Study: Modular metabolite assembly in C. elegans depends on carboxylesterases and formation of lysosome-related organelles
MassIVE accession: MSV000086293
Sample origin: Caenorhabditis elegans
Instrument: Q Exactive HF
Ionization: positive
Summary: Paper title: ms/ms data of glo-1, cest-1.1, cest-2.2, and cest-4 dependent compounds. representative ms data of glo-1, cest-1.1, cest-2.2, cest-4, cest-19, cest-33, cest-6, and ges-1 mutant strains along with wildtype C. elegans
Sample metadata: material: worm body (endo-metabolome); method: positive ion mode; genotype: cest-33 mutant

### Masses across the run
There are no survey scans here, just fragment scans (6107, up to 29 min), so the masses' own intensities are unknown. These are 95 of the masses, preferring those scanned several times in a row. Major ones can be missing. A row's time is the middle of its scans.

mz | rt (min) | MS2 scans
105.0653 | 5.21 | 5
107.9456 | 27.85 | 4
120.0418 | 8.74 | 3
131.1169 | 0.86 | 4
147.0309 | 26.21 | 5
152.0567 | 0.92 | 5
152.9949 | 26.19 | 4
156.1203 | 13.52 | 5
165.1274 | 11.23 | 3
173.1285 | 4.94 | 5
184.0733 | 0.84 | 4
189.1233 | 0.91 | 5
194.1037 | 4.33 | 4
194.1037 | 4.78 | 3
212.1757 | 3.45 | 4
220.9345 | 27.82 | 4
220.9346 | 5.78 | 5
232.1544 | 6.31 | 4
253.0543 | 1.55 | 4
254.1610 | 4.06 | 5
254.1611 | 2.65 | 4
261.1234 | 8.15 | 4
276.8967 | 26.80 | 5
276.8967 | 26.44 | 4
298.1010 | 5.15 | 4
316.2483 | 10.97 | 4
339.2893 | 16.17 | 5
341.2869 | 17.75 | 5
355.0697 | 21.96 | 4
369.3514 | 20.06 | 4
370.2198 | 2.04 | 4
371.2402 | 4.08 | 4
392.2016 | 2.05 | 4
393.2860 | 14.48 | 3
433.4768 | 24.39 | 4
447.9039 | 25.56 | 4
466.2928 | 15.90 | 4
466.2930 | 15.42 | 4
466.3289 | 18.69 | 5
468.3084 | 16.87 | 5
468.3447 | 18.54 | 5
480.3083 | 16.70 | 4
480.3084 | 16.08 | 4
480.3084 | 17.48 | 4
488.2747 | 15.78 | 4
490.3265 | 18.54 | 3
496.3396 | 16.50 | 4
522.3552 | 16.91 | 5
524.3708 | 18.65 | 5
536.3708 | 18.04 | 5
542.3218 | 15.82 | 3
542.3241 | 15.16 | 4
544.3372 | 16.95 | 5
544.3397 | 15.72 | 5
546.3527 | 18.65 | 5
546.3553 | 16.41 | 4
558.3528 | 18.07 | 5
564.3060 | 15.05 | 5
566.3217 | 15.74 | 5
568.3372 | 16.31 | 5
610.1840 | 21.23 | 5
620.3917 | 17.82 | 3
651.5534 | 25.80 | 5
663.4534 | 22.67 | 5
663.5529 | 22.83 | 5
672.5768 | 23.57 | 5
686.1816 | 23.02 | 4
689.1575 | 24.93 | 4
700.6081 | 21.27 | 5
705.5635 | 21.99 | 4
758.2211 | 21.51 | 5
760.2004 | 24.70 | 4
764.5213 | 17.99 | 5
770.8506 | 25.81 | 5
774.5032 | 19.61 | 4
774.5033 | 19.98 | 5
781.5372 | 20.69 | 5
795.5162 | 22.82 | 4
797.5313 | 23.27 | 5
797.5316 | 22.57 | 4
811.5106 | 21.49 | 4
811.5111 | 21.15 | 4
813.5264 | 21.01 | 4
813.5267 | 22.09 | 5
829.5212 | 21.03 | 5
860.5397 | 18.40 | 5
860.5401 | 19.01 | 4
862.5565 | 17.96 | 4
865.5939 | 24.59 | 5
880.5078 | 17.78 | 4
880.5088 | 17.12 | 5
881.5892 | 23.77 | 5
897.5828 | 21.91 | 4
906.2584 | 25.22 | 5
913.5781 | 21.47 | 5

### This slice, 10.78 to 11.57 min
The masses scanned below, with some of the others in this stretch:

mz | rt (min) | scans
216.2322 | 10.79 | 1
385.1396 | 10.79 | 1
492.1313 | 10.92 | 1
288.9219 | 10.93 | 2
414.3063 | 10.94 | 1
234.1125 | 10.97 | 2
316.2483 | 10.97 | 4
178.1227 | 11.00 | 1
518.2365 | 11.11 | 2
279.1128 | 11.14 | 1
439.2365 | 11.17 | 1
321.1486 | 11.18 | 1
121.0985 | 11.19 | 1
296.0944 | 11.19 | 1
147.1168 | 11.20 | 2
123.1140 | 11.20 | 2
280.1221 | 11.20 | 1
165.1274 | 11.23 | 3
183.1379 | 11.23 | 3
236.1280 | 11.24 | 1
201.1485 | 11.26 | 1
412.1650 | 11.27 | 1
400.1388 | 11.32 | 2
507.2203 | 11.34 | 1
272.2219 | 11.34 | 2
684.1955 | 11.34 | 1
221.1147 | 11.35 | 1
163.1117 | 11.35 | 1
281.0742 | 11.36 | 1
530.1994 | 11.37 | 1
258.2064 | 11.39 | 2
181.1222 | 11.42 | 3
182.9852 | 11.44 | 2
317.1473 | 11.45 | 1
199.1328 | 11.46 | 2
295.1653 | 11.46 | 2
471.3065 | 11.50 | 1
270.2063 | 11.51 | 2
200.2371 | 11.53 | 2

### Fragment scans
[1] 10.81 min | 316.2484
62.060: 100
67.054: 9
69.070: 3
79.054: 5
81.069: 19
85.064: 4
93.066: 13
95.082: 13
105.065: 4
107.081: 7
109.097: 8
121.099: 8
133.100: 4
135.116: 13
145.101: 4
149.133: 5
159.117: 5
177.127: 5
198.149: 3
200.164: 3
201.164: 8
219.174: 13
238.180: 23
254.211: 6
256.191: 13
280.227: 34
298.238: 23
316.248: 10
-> Ion formula C17H34NO4+; adduct and structure open. Likely class: Organonitrogen compounds.
Peak assignments: 62.060: C2H8NO+; 67.054: C5H7+; 79.054: C6H7+; 81.069: C6H9+; 85.064: C5H9O+; 135.116: C10H15+; 145.101: C11H13+; 149.133: C11H17+; 159.117: C12H15+; 201.164: C15H21+; 219.174: C15H23O+; 316.248: C17H34NO4+ (precursor)

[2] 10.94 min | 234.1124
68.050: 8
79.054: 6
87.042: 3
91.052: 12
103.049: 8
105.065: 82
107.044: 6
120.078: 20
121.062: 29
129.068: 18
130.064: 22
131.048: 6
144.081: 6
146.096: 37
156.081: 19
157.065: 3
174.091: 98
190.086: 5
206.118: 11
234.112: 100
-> Ion formula C13H16NO3+; adduct and structure open.
Peak assignments: 68.050: C4H6N+; 79.054: C6H7+; 130.064: C9H8N+; 131.048: C9H7O+; 144.081: C10H10N+; 146.096: C10H12N+; 156.081: C11H10N+; 174.091: C11H12NO+; 190.086: C11H12NO2+; 206.118: C12H16NO2+; 234.112: C13H16NO3+ (precursor)

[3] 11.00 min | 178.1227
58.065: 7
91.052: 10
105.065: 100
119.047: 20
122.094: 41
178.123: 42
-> Ion formula C11H16NO+; adduct and structure open. A better scan would help confirm this. Some main peaks are unassigned, so the spectrum may be mixed.

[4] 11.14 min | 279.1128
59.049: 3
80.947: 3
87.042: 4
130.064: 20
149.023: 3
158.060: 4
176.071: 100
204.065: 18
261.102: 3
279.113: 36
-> Likely formula C17H14N2O2 ([M+H]+, ion C17H15N2O2+).
Peak assignments: 130.064: C9H8N+; 158.060: C10H8NO+; 176.071: C10H10NO2+; 279.113: C17H15N2O2+ (precursor)

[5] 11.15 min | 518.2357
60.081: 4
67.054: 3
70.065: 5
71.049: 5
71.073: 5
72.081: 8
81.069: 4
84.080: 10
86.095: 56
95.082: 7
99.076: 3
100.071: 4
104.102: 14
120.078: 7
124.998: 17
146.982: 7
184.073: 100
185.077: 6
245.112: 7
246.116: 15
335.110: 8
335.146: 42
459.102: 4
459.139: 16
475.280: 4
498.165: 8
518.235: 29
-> Fragments with one fitting formula: 72.081 C4H10N+, 71.049 C4H7O+, 70.065 C4H8N+.

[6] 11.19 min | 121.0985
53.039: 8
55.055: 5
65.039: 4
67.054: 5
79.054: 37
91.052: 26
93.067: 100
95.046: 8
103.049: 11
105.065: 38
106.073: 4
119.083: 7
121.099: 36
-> Neutral losses: C2H4 to 93.067. Fragments with one fitting formula: 105.065 C3H9N2O2+.

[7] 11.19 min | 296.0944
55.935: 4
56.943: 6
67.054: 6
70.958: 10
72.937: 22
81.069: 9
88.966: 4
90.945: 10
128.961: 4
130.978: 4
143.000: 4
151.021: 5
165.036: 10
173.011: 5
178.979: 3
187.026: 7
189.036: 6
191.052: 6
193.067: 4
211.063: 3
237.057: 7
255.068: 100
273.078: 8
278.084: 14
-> Reads as iron adduct ion (FeC14H21N2Na+).

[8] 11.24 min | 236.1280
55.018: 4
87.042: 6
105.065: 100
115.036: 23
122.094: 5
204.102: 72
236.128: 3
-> Tentative composition C13H18NO3+. This spectrum alone may not be enough to confirm it. Some main peaks are unassigned, so the spectrum may be mixed.

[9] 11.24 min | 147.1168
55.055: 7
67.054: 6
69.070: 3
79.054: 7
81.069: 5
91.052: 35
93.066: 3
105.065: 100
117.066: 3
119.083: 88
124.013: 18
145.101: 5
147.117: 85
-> Ion formula C11H15+; adduct and structure open. Another ion of the same compound would help confirm this. Some main peaks are unassigned, so the spectrum may be mixed.

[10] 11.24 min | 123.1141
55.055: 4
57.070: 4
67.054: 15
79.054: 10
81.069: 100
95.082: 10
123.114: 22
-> Neutral losses: C2H4 to 95.082.

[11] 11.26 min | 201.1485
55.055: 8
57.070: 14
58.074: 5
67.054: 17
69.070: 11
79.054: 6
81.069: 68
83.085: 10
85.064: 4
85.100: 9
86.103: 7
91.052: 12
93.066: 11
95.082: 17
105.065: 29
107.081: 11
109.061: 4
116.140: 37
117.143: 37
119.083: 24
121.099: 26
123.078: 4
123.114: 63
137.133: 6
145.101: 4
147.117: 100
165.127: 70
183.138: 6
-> Ion formula C11H21O3+; adduct and structure open. Another ion of the same compound would help confirm this.
Peak assignments: 55.055: C4H7+; 57.070: C4H9+; 67.054: C5H7+; 69.070: C5H9+; 79.054: C6H7+; 81.069: C6H9+; 83.085: C6H11+; 85.064: C5H9O+; 85.100: C6H13+; 137.133: C10H17+; 147.117: C11H15+; 165.127: C11H17O+; 183.138: C11H19O2+

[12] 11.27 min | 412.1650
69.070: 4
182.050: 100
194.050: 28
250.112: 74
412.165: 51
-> Likely formula C17H25N5O5S ([M+H]+, ion C17H26N5O5S+). Likely class: Purine nucleosides.
Peak assignments: 69.070: C5H9+; 182.050: C6H8N5S+; 250.112: C13H18N2OS+•; 412.165: C17H26N5O5S+ (precursor)
Chance of each structure for C17H25N5O5S [M+H]+: CSc1nc(NCC=C(C)C)c2ncn(C3OC(CO)C(O)C(O)C3O)c2n1 (in silico), p=0.21; other, p=0.79

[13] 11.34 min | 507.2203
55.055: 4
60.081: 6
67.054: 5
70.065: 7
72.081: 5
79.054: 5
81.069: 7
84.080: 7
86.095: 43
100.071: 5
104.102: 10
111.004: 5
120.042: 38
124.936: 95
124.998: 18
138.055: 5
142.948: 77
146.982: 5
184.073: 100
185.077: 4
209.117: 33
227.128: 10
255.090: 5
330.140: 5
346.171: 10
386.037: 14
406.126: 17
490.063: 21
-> Fragments with one fitting formula: 81.069 C6H9+, 72.081 C4H10N+.

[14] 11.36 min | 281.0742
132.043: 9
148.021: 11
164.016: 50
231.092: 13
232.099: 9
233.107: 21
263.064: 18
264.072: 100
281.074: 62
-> Likely formula C16H12N2OS ([M+H]+, ion C16H13N2OS+).

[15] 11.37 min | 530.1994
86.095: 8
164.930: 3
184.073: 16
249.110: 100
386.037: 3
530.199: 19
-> No annotation.

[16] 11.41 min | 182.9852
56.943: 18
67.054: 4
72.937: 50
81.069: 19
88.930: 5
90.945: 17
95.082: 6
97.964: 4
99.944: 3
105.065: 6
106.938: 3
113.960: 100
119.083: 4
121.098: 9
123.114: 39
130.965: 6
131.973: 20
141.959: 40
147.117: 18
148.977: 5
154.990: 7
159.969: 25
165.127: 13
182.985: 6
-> Reads as iron adduct ion (FeC5H7N2O2+).

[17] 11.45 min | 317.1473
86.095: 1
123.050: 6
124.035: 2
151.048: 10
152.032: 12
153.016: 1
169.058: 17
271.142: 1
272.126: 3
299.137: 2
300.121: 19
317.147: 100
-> Likely formula C15H22N2O4 ([M+Na]+, ion C15H22N2NaO4+). Likely class: Carboxylic acids and derivatives.
Peak assignments: 151.048: C5H8N2NaO2+; 152.032: C5H7NNaO3+; 169.058: C5H10N2NaO3+; 317.147: C15H22N2NaO4+ (precursor)

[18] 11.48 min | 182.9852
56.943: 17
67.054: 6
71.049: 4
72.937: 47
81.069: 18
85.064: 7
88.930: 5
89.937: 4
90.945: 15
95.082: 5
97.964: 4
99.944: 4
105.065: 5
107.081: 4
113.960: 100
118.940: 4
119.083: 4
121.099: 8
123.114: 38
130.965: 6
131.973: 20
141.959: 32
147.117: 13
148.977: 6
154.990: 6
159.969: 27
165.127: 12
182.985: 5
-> Reads as iron adduct ion (FeC5H7N2O2+).

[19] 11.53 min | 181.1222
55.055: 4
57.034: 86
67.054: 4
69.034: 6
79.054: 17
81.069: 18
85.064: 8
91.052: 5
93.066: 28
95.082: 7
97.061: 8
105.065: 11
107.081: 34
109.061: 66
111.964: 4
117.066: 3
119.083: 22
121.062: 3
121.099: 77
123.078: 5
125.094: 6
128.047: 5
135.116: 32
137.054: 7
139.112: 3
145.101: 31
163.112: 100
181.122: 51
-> Likely formula C11H16O2 ([M+H]+, ion C11H17O2+). A better scan would help confirm this.
Peak assignments: 57.034: C3H5O+; 67.054: C5H7+; 69.034: C4H5O+; 79.054: C6H7+; 81.069: C6H9+; 85.064: C5H9O+; 135.116: C10H15+; 145.101: C11H13+; 163.112: C11H15O+; 181.122: C11H17O2+ (precursor)

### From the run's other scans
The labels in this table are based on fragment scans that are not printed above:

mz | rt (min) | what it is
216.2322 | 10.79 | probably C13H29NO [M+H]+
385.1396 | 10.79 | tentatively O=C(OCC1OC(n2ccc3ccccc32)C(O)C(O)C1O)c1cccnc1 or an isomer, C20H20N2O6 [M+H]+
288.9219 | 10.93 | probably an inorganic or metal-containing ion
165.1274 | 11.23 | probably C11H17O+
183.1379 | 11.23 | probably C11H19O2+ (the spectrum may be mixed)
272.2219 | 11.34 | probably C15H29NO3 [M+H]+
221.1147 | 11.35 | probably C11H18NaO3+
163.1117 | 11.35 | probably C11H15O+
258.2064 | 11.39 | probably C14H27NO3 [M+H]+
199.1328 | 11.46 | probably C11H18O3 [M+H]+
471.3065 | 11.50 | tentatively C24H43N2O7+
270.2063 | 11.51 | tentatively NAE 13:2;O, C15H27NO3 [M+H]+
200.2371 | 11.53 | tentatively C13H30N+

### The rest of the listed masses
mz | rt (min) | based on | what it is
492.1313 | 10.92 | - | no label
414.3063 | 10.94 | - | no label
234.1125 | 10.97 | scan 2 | C13H16NO3+
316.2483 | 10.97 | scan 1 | C17H34NO4+
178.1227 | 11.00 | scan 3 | probably C11H16NO+ (the spectrum may be mixed)
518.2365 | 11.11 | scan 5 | no label
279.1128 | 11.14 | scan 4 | probably C17H14N2O2 [M+H]+
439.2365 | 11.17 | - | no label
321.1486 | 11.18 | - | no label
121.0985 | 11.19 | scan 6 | no label
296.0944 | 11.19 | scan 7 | probably an iron adduct ion
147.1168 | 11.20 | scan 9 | probably C11H15+ (the spectrum may be mixed)
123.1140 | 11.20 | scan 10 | no label
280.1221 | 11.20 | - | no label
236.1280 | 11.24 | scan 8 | tentatively C13H18NO3+ (the spectrum may be mixed)
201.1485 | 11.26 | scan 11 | probably C11H21O3+
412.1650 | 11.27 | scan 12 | probably C17H25N5O5S [M+H]+
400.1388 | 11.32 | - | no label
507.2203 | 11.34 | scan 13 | no label
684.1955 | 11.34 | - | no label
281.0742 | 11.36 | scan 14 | probably C16H12N2OS [M+H]+
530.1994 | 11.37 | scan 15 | no label
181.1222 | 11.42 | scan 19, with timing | probably [M+H-H2O]+ of the molecule that gives 199.1328 (C11H18O3)
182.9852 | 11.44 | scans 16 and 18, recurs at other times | probably an iron adduct ion (perhaps background, or a peak's tail)
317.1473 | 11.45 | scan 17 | probably C15H22N2O4 [M+Na]+
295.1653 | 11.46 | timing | probably [M+H]+ of the molecule that gives 317.1473 (C15H22N2O4)

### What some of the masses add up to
- At 11.45 min, 2 masses probably come from one molecule, C15H22N2O4: 317.1473 [M+Na]+ and 295.1653 [M+H]+.
- At 11.46 min, 2 masses probably come from one molecule, C11H18O3: 199.1328 [M+H]+ and 181.1222 [M+H-H2O]+.